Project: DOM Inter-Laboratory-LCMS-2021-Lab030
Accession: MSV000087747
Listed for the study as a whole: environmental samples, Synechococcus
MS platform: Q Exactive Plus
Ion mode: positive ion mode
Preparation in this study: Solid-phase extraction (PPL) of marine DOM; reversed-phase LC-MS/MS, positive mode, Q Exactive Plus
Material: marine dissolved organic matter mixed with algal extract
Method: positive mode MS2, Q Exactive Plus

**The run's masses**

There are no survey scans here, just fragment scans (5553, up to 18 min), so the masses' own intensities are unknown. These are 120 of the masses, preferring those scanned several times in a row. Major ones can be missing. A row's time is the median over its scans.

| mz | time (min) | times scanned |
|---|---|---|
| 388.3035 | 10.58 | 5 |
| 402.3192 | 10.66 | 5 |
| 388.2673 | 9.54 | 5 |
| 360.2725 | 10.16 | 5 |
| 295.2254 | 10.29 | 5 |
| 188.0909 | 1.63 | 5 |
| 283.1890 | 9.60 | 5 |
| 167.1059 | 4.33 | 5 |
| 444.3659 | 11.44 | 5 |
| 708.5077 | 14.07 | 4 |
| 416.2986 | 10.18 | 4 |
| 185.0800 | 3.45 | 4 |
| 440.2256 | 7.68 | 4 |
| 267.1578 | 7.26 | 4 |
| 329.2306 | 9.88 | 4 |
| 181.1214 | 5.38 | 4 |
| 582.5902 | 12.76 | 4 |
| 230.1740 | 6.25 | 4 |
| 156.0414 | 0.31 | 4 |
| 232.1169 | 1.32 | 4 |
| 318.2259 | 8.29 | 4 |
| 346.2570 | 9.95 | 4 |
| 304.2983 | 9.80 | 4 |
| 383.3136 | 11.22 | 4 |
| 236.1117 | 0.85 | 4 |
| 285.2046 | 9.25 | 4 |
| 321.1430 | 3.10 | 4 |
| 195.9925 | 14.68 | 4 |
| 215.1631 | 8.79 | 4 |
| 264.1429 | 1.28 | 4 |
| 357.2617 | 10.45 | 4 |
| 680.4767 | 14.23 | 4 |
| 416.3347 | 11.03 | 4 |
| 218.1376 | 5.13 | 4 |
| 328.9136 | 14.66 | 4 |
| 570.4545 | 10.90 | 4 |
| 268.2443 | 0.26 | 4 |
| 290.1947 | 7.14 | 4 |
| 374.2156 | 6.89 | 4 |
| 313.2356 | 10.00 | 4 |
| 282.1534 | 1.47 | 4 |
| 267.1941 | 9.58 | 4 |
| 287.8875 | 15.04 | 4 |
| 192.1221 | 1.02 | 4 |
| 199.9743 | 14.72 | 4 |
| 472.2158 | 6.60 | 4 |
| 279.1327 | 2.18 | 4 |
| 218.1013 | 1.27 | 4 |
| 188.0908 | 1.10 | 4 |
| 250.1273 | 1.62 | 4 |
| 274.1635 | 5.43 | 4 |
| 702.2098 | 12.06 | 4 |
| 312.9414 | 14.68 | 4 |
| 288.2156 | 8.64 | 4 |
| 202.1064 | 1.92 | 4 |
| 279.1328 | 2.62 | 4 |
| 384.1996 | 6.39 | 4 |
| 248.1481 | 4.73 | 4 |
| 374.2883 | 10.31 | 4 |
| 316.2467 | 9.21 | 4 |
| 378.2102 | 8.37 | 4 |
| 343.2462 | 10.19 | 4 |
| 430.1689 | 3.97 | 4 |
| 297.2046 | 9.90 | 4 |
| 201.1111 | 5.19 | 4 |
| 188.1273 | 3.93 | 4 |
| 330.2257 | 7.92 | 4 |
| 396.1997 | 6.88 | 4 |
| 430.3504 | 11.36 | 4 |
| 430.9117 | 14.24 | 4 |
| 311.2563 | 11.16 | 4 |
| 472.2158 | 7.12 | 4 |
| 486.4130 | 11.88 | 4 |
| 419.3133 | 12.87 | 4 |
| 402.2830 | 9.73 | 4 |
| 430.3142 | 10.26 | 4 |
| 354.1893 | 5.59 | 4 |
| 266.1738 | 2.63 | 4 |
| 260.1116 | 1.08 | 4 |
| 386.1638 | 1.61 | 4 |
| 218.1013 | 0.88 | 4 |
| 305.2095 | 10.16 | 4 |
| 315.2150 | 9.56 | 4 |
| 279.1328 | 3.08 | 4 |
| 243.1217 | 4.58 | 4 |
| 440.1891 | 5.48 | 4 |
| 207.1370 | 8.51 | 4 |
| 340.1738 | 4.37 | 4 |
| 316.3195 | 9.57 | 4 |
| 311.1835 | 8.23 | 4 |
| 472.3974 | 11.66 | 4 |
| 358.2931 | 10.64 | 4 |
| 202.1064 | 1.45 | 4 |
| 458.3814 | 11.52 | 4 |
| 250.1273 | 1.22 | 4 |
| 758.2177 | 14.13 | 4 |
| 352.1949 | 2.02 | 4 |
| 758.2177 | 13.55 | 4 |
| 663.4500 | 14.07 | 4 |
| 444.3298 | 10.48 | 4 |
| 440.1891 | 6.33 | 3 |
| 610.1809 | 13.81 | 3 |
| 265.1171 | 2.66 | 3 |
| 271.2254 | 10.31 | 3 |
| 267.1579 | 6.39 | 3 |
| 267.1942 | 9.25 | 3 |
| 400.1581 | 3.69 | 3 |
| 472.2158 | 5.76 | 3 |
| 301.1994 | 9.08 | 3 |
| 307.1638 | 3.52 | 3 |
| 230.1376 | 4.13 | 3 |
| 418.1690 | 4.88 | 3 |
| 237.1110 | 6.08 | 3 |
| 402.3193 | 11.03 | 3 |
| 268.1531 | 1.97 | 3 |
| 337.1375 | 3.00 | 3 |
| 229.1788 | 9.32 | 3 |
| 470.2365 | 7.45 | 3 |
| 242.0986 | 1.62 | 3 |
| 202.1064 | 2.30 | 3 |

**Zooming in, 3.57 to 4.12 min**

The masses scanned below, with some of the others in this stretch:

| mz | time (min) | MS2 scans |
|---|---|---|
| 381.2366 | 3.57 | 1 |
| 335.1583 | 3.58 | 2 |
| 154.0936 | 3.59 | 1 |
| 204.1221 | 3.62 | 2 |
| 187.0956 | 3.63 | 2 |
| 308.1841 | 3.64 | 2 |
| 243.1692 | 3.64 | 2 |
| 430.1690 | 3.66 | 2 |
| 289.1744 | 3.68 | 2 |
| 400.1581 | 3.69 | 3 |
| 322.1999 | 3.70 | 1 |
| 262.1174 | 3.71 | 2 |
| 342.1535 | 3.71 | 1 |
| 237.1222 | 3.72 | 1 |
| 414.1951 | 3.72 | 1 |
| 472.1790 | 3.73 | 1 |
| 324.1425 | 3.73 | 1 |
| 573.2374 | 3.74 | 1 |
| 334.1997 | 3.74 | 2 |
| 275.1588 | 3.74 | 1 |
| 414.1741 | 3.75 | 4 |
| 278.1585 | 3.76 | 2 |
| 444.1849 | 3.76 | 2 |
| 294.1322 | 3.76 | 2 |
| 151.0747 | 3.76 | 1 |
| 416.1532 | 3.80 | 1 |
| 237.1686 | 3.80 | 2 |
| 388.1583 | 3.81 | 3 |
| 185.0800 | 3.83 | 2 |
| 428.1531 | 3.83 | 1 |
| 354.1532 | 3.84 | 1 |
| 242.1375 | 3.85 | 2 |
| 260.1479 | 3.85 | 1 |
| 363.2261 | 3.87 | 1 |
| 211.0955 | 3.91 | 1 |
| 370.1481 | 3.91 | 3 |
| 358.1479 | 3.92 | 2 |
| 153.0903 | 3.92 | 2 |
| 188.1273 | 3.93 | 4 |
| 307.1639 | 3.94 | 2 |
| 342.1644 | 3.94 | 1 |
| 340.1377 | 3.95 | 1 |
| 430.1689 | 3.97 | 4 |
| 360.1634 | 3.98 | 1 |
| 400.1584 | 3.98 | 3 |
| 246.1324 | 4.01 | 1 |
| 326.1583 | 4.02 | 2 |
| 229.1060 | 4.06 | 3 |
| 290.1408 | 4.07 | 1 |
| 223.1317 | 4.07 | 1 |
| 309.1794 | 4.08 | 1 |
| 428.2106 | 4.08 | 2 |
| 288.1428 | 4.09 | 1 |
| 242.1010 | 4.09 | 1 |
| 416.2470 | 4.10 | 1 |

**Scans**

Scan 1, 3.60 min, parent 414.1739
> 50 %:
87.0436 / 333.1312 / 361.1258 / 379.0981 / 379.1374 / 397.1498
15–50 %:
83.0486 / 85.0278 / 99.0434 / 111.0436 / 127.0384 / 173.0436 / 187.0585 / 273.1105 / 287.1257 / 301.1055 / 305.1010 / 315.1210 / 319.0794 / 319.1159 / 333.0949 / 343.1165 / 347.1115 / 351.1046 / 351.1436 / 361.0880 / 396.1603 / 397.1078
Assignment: Precursor loses H2O + NH3 to 379.1374. By mass alone: 173.0436 C7H9O5+, 127.0384 C6H7O3+, 111.0436 C6H7O2+, 99.0434 C5H7O2+, 87.0436 C4H7O2+, 85.0278 C4H5O2+, 83.0486 C5H7O+.

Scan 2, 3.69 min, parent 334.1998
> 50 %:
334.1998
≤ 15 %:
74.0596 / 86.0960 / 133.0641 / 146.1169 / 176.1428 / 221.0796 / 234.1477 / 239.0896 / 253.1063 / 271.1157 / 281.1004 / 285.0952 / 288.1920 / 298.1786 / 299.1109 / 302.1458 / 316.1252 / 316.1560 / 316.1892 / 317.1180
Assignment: Likely formula C19H27NO4 ([M+H]+, ion C19H28NO4+).
Chance of each structure for C19H27NO4 [M+H]+:
- 0.39 Drotebanol, COc1ccc2c(c1OC)C13CCN(C)C(C2)C1(O)CCC(O)C3
- 0.61 other
Peak formulas, by exact mass:
- 74.0596 C3H8NO+
- 86.0960 C5H12N+
- 133.0641 C9H9O+
- 146.1169 C7H16NO2+
- 176.1428 C12H18N+
- 221.0796 C12H13O4+
- 234.1477 C14H20NO2+
- 298.1786 C19H24NO2+ (2 H2O lost)
- 316.1892 C19H26NO3+ (H2O lost)
- 334.1998 C19H28NO4+ (precursor)

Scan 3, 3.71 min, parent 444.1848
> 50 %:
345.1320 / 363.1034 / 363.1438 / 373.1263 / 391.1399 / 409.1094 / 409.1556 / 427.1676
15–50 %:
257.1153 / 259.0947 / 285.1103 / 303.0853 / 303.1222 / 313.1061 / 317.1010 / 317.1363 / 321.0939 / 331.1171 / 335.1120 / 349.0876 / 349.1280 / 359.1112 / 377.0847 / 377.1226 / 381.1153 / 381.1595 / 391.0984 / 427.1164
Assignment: The ion is C20H30NO10+. A better scan would help confirm this.

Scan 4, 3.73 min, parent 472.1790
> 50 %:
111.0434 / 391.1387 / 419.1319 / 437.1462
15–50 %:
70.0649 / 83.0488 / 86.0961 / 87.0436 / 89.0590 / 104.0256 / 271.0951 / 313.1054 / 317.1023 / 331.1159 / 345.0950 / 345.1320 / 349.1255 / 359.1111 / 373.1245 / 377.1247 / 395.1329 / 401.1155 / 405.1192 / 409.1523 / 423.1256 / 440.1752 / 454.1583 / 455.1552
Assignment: The ion is C21H30NO11+.
Peak formulas, by exact mass:
- 83.0488 C5H7O+
- 87.0436 C4H7O2+
- 89.0590 C4H9O2+
- 104.0256 C7H4O+•
- 111.0434 C6H7O2+
- 313.1054 C18H17O5+
- 331.1159 C18H19O6+
- 345.0950 C18H17O7+
- 345.1320 C19H21O6+
- 349.1255 C18H21O7+
- 359.1111 C19H19O7+
- 419.1319 C21H23O9+ (2 H2O + NH3 lost)
- 423.1256 C20H23O10+

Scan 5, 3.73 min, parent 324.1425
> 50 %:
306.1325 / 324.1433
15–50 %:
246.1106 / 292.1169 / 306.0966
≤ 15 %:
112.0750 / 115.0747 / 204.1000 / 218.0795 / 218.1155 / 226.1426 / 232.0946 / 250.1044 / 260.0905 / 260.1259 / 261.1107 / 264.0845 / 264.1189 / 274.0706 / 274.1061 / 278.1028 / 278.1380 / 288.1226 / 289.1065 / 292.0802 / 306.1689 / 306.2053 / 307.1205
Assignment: Likely formula C16H21NO6 ([M+H]+, ion C16H22NO6+).
Peak formulas, by exact mass:
- 112.0750 C6H10NO+
- 115.0747 C6H11O2+
- 204.1000 C12H14NO2+
- 218.0795 C12H12NO3+
- 218.1155 C13H16NO2+
- 226.1426 C12H20NO3+ (C4H2O3 lost)
- 246.1106 C14H16NO3+ (C2H6O3 lost)
- 260.0905 C14H14NO4+
- 260.1259 C15H18NO3+ (CH2O2 + H2O lost)
- 261.1107 C15H17O4+ (CH5NO2 lost)
- 264.0845 C13H14NO5+ (C3H8O lost)
- 274.1061 C15H16NO4+
- 278.1380 C15H20NO4+ (CH2O2 lost)
- 289.1065 C16H17O5+ (H2O + NH3 lost)
- 292.1169 C15H18NO5+ (CH4O lost)
- 306.1325 C16H20NO5+ (H2O lost)
- 324.1433 C16H22NO6+ (precursor)

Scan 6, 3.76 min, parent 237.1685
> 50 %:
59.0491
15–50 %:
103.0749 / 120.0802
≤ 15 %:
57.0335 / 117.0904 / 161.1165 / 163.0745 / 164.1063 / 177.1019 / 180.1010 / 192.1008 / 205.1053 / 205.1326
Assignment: Tentative formulas, best first: C11H25O5+, score 0.71. Top candidate: [M+H]+ of C11H24O5. Under C11H25O5+: assigned ions: 117.0904 C6H13O2+, 103.0749 C5H11O2+, 59.0491 C3H7O+.

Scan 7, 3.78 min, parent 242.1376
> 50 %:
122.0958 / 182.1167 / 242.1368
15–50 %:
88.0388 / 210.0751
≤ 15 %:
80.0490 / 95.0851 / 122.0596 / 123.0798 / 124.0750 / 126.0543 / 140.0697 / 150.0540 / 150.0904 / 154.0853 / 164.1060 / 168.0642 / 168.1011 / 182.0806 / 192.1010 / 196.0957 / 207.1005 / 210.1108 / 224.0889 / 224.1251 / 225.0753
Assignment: Tentatively C=C(C)C1CNC(C(=O)OC)C1CC(=O)OC (C12H19NO4, [M+H]+). Likely class: Carboxylic acids and derivatives.
Chance of each structure for C12H19NO4 [M+H]+:
- 0.60 C=C(C)C1CNC(C(=O)OC)C1CC(=O)OC
- 0.40 other
Peak formulas, by exact mass:
- 88.0388 C3H6NO2+
- 95.0851 C7H11+
- 122.0596 C7H8NO+
- 122.0958 C8H12N+
- 150.0904 C9H12NO+ (C3H8O3 lost)
- 154.0853 C8H12NO2+ (C4H8O2 lost)
- 168.0642 C8H10NO3+ (C4H10O lost)
- 168.1011 C9H14NO2+ (C3H6O2 lost)
- 182.0806 C9H12NO3+ (C3H8O lost)
- 182.1167 C10H16NO2+ (C2H4O2 lost)
- 192.1010 C11H14NO2+
- 196.0957 C10H14NO3+ (C2H6O lost)
- 210.1108 C11H16NO3+ (CH4O lost)
- 242.1368 C12H20NO4+ (precursor)

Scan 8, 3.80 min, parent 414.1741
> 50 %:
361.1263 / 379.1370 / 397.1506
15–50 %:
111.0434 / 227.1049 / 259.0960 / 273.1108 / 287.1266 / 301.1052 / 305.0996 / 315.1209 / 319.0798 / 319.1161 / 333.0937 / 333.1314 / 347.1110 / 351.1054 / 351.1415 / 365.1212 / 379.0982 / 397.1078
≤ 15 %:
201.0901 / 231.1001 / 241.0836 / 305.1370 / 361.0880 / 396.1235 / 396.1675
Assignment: Precursor loses H2O + NH3 to 379.1370. By mass alone: 111.0434 C6H7O2+.

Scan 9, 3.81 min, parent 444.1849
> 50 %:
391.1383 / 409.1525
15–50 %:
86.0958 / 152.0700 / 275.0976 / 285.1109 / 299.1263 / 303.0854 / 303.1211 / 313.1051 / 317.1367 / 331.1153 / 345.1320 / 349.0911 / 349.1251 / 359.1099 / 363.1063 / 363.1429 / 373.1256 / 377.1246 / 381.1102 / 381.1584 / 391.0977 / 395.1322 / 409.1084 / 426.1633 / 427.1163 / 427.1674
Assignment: The ion is C20H30NO10+. A better scan would help confirm this.
Peak formulas, by exact mass:
- 152.0700 C8H10NO2+
- 275.0976 C11H17NO7+•
- 285.1109 C17H17O4+
- 299.1263 C18H19O4+
- 303.1211 C17H19O5+
- 313.1051 C18H17O5+
- 317.1367 C18H21O5+
- 331.1153 C18H19O6+
- 345.1320 C19H21O6+
- 359.1099 C19H19O7+
- 363.1063 C18H19O8+
- 363.1429 C19H23O7+
- 373.1256 C20H21O7+
- 395.1322 C19H23O9+

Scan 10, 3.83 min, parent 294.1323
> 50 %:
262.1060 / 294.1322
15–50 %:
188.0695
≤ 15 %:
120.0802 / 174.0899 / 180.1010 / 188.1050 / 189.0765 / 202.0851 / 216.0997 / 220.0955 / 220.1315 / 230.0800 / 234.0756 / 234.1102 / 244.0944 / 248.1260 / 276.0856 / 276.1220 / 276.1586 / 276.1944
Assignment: Likely formula C15H19NO5 ([M+H]+, ion C15H20NO5+).
Peak formulas, by exact mass:
- 120.0802 C8H10N+
- 180.1010 C10H14NO2+
- 188.0695 C11H10NO2+
- 202.0851 C12H12NO2+ (C3H8O3 lost)
- 220.1315 C13H18NO2+ (C2H2O3 lost)
- 230.0800 C13H12NO3+
- 248.1260 C14H18NO3+ (CH2O2 lost)
- 262.1060 C14H16NO4+ (CH4O lost)
- 276.1220 C15H18NO4+ (H2O lost)
- 294.1322 C15H20NO5+ (precursor)

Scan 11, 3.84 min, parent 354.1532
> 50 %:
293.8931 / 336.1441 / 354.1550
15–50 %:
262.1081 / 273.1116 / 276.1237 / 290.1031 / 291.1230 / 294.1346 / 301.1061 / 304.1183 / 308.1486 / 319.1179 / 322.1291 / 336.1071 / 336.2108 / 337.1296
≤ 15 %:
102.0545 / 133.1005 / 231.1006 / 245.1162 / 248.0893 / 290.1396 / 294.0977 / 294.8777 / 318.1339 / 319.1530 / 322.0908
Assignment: Tentative composition C17H24NO7+. Another ion of the same compound would help confirm this.

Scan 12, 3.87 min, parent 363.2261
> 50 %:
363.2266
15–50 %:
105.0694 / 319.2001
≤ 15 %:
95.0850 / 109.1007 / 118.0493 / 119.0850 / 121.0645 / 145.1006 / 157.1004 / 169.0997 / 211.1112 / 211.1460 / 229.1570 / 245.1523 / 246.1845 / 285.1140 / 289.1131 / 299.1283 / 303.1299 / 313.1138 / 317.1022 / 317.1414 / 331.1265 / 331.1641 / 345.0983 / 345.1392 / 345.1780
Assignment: Tentative composition C20H31N2O4+. A better scan would help confirm this.
Peak formulas, by exact mass:
- 95.0850 C7H11+
- 105.0694 C8H9+
- 109.1007 C8H13+
- 118.0493 C4H8NO3+
- 119.0850 C9H11+
- 121.0645 C8H9O+
- 145.1006 C11H13+
- 157.1004 C12H13+
- 169.0997 C13H13+
- 229.1570 C16H21O+
- 245.1523 C16H21O2+
- 246.1845 C16H24NO+
- 319.2001 C18H27N2O3+ (C2H4O lost)
- 363.2266 C20H31N2O4+ (precursor)

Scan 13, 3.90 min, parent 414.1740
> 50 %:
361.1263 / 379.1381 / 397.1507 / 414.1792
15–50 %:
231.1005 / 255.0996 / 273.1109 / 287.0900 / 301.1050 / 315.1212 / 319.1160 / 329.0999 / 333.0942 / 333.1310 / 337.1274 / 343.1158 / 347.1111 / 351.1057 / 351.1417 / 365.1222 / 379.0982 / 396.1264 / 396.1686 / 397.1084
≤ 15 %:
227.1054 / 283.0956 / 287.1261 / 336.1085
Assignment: Precursor loses H2O + NH3 to 379.1381.

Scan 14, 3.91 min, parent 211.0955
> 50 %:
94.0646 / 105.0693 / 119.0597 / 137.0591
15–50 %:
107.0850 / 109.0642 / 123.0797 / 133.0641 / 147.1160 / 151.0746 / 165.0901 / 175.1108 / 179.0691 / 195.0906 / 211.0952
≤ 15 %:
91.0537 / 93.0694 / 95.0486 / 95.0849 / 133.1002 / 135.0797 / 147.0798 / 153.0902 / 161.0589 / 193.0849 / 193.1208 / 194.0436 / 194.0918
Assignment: The ion is C11H15O4+.
Peak formulas, by exact mass:
- 91.0537 C7H7+
- 93.0694 C7H9+
- 95.0486 C6H7O+
- 95.0849 C7H11+
- 105.0693 C8H9+
- 107.0850 C8H11+
- 109.0642 C7H9O+
- 123.0797 C8H11O+ (C3H4O3 lost)
- 133.0641 C9H9O+ (C2H6O3 lost)
- 133.1002 C10H13+ (CH2O4 lost)
- 135.0797 C9H11O+ (C2H4O3 lost)
- 137.0591 C8H9O2+ (C3H6O2 lost)
- 147.0798 C10H11O+ (CH2O2 + H2O lost)
- 151.0746 C9H11O2+ (C2H4O2 lost)
- 153.0902 C9H13O2+ (C2H2O2 lost)
- 161.0589 C10H9O2+
- 165.0901 C10H13O2+ (CH2O2 lost)
- 179.0691 C10H11O3+ (CH4O lost)
- 193.0849 C11H13O3+ (H2O lost)
- 211.0952 C11H15O4+ (precursor)

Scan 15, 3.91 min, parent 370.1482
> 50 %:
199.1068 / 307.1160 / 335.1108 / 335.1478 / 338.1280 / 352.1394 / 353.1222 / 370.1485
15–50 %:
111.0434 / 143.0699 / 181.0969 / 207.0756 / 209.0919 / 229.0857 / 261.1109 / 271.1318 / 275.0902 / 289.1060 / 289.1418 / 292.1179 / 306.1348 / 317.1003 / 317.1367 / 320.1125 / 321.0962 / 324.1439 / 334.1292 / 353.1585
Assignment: Tentative composition C17H24NO8+.

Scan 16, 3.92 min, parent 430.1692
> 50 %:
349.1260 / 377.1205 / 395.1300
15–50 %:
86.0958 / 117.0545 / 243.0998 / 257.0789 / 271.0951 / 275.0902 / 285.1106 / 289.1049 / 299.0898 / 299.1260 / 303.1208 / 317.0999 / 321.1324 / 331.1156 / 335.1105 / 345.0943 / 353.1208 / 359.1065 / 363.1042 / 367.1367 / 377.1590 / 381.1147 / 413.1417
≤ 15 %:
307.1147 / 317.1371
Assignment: The ion is C19H28NO10+.
Peak formulas, by exact mass:
- 117.0545 C5H9O3+
- 271.0951 C16H15O4+
- 285.1106 C17H17O4+
- 289.1049 C16H17O5+
- 299.0898 C17H15O5+
- 299.1260 C18H19O4+
- 303.1208 C17H19O5+
- 317.0999 C17H17O6+
- 317.1371 C18H21O5+
- 321.1324 C17H21O6+
- 331.1156 C18H19O6+
- 335.1105 C17H19O7+
- 345.0943 C18H17O7+
- 349.1260 C18H21O7+
- 353.1208 C17H21O8+ (C2H7NO2 lost)
- 367.1367 C18H23O8+ (CH5NO2 lost)
- 377.1205 C19H21O8+ (2 H2O + NH3 lost)
- 413.1417 C19H25O10+ (NH3 lost)

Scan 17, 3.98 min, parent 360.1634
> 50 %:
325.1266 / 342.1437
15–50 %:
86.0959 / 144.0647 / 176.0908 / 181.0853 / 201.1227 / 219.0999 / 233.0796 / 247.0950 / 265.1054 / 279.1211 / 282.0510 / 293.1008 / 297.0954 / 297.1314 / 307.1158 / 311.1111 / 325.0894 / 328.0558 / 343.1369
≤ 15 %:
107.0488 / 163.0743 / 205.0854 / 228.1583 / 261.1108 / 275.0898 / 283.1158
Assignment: Tentative composition C16H26NO8+. Another ion of the same compound would help confirm this.
Peak formulas, by exact mass:
- 86.0959 C5H12N+
- 107.0488 C7H7O+
- 144.0647 C6H10NO3+
- 163.0743 C10H11O2+
- 176.0908 C7H14NO4+
- 181.0853 C10H13O3+
- 219.0999 C13H15O3+
- 228.1583 C12H22NO3+
- 233.0796 C13H13O4+
- 247.0950 C14H15O4+
- 261.1108 C15H17O4+
- 265.1054 C14H17O5+
- 275.0898 C15H15O5+
- 279.1211 C15H19O5+
- 283.1158 C14H19O6+ (C2H7NO2 lost)
- 293.1008 C15H17O6+
- 297.0954 C14H17O7+
- 297.1314 C15H21O6+ (CH5NO2 lost)
- 307.1158 C16H19O6+ (2 H2O + NH3 lost)
- 311.1111 C15H19O7+
- 325.1266 C16H21O7+ (H2O + NH3 lost)
- 343.1369 C16H23O8+ (NH3 lost)

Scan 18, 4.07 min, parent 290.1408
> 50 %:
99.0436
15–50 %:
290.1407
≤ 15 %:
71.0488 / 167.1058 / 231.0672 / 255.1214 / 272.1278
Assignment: The ion is C13H24NO4S+.
Peak formulas, by exact mass:
- 99.0436 C5H7O2+
- 231.0672 C10H15O4S+ (C3H9N lost)
- 290.1407 C13H24NO4S+ (precursor)

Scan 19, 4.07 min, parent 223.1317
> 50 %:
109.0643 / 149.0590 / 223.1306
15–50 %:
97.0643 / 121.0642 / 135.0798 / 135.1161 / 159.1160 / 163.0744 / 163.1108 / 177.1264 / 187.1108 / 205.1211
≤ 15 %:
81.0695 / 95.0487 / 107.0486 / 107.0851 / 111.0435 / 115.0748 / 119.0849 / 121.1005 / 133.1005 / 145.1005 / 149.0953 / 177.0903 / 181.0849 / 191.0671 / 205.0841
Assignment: The ion is C13H19O3+.
Peak formulas, by exact mass:
- 81.0695 C6H9+
- 95.0487 C6H7O+
- 97.0643 C6H9O+
- 107.0486 C7H7O+
- 107.0851 C8H11+
- 109.0643 C7H9O+
- 111.0435 C6H7O2+
- 115.0748 C6H11O2+
- 119.0849 C9H11+
- 121.0642 C8H9O+
- 121.1005 C9H13+
- 133.1005 C10H13+ (C3H6O3 lost)
- 135.0798 C9H11O+ (C4H8O2 lost)
- 135.1161 C10H15+ (C3H4O3 lost)
- 145.1005 C11H13+ (C2H6O3 lost)
- 149.0590 C9H9O2+ (C4H10O lost)
- 149.0953 C10H13O+ (C3H6O2 lost)
- 159.1160 C12H15+ (CH2O2 + H2O lost)
- 163.0744 C10H11O2+ (C3H8O lost)
- 163.1108 C11H15O+ (C2H4O2 lost)
- 177.0903 C11H13O2+ (C2H6O lost)
- 177.1264 C12H17O+ (CH2O2 lost)
- 181.0849 C10H13O3+ (C3H6 lost)
- 187.1108 C13H15O+ (2 H2O lost)
- 205.1211 C13H17O2+ (H2O lost)
- 223.1306 C13H19O3+ (precursor)

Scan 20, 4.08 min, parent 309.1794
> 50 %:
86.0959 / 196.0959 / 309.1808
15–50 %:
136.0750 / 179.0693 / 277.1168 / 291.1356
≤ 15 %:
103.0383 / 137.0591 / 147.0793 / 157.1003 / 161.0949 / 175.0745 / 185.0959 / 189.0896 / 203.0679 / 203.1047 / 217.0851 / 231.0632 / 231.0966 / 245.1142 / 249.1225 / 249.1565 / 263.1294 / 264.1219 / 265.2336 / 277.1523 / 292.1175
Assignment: Likely formula C16H24N2O4 ([M+H]+, ion C16H25N2O4+). Likely class: Carboxylic acids and derivatives.
Chance of each structure for C16H24N2O4 [M+H]+:
- 0.18 COC(=O)C(Cc1ccc(O)cc1)NC(=O)C(N)CC(C)C
- 0.82 other
Peak formulas, by exact mass:
- 86.0959 C5H12N+
- 103.0383 C4H7O3+
- 136.0750 C8H10NO+
- 137.0591 C8H9O2+
- 147.0793 C10H11O+
- 157.1003 C12H13+
- 161.0949 C11H13O+
- 175.0745 C11H11O2+
- 179.0693 C10H11O3+
- 185.0959 C13H13O+
- 189.0896 C12H13O2+
- 196.0959 C10H14NO3+
- 203.1047 C13H15O2+
- 217.0851 C13H13O3+
- 249.1225 C13H17N2O3+ (C3H8O lost)
- 264.1219 C14H18NO4+ (C2H7N lost)
- 277.1523 C15H21N2O3+ (CH4O lost)
- 309.1808 C16H25N2O4+ (precursor)

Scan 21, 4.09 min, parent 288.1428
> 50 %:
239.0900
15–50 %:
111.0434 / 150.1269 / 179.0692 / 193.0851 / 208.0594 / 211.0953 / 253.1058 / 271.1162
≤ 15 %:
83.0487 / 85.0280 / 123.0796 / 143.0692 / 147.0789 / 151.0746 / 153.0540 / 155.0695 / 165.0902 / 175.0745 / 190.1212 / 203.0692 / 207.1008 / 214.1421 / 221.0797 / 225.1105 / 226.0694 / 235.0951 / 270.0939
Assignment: The ion is C13H22NO6+.
Peak formulas, by exact mass:
- 83.0487 C5H7O+
- 111.0434 C6H7O2+
- 150.1269 C10H16N+
- 153.0540 C8H9O3+
- 155.0695 C8H11O3+
- 165.0902 C10H13O2+
- 175.0745 C11H11O2+
- 179.0692 C10H11O3+
- 190.1212 C12H16NO+
- 193.0851 C11H13O3+
- 203.0692 C12H11O3+
- 207.1008 C12H15O3+
- 208.0594 C10H10NO4+
- 211.0953 C11H15O4+ (C2H7NO2 lost)
- 214.1421 C11H20NO3+ (C2H2O3 lost)
- 221.0797 C12H13O4+
- 225.1105 C12H17O4+ (CH5NO2 lost)
- 226.0694 C10H12NO5+
- 235.0951 C13H15O4+ (2 H2O + NH3 lost)
- 239.0900 C12H15O5+
- 253.1058 C13H17O5+ (H2O + NH3 lost)
- 271.1162 C13H19O6+ (NH3 lost)

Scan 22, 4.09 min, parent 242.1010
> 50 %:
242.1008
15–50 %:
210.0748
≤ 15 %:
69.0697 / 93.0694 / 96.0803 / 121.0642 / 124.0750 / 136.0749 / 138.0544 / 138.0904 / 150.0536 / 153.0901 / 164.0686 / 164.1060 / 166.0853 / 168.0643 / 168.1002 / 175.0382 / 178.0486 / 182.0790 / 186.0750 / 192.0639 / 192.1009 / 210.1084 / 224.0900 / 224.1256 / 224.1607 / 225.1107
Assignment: The ion is C11H16NO5+.
Peak formulas, by exact mass:
- 69.0697 C5H9+
- 93.0694 C7H9+
- 96.0803 C6H10N+
- 121.0642 C8H9O+
- 124.0750 C7H10NO+
- 136.0749 C8H10NO+
- 138.0544 C7H8NO2+
- 138.0904 C8H12NO+
- 150.0536 C8H8NO2+ (C3H8O3 lost)
- 153.0901 C9H13O2+ (C2H3NO3 lost)
- 164.1060 C10H14NO+ (CH2O4 lost)
- 166.0853 C9H12NO2+ (C2H4O3 lost)
- 168.0643 C8H10NO3+ (C3H6O2 lost)
- 168.1002 C9H14NO2+ (C2H2O3 lost)
- 175.0382 C10H7O3+
- 178.0486 C9H8NO3+
- 186.0750 C8H12NO4+ (C3H4O lost)
- 192.0639 C10H10NO3+
- 210.0748 C10H12NO4+ (CH4O lost)
- 224.0900 C11H14NO4+ (H2O lost)
- 242.1008 C11H16NO5+ (precursor)

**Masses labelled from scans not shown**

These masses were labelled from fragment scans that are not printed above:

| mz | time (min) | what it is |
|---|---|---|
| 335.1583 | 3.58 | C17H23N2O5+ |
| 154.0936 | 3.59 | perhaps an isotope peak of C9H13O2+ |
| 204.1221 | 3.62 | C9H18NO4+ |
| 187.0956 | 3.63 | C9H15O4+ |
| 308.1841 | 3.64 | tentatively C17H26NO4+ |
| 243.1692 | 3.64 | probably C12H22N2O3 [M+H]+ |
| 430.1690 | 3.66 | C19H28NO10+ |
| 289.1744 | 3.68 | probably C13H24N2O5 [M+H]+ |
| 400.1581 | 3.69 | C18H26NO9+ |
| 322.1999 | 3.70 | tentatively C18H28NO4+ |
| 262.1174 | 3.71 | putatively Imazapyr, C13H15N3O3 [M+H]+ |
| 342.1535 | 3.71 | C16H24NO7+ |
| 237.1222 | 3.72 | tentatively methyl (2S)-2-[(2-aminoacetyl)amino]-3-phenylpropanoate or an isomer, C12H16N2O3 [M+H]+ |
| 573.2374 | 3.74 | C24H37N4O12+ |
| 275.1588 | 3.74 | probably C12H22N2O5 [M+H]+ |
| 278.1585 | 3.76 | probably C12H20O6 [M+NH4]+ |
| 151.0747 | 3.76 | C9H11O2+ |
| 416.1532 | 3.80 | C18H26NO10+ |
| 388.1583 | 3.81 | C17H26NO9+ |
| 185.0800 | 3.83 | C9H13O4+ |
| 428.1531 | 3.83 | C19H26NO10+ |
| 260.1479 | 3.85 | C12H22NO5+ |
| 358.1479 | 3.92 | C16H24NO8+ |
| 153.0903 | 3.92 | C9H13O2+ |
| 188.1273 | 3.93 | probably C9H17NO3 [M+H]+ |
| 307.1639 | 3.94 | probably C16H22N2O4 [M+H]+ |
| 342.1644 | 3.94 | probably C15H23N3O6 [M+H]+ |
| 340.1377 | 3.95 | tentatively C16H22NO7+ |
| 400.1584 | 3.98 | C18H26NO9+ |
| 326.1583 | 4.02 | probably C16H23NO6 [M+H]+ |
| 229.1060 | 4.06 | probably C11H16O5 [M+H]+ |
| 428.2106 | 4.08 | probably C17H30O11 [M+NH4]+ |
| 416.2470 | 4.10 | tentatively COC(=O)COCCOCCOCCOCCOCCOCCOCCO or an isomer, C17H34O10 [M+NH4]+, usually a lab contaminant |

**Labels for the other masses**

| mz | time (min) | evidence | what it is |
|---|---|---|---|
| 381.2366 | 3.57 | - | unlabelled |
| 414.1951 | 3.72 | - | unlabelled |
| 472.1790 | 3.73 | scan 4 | C21H30NO11+ |
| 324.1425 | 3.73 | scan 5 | probably C16H21NO6 [M+H]+ |
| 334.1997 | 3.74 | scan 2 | probably C19H27NO4 [M+H]+ |
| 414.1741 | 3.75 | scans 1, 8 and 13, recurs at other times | unlabelled (perhaps background, or a peak's tail) |
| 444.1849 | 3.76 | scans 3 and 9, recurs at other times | probably C20H30NO10+ (perhaps background, or a peak's tail) |
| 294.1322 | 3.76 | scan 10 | probably C15H19NO5 [M+H]+ |
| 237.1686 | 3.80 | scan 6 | unlabelled |
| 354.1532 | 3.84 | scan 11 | tentatively C17H24NO7+ |
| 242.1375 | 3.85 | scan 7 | tentatively C=C(C)C1CNC(C(=O)OC)C1CC(=O)OC, C12H19NO4 [M+H]+ |
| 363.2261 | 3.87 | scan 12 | tentatively C20H31N2O4+ |
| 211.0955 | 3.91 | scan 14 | C11H15O4+ |
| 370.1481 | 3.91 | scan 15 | tentatively C17H24NO8+ |
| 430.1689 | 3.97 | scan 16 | C19H28NO10+ |
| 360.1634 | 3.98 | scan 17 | tentatively C16H26NO8+ |
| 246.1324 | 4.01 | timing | probably [M+NH4]+ of the molecule that gives 229.1060 (C11H16O5) |
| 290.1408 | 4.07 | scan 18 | C13H24NO4S+ |
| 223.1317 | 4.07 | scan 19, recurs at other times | C13H19O3+ (perhaps background, or a peak's tail) |
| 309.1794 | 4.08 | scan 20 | probably C16H24N2O4 [M+H]+ |
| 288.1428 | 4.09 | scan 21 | C13H22NO6+ |
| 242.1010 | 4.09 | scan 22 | C11H16NO5+ |

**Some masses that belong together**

- At 4.06 min, 2 masses probably come from one molecule, C11H16O5: 229.1060 [M+H]+ and 246.1324 [M+NH4]+.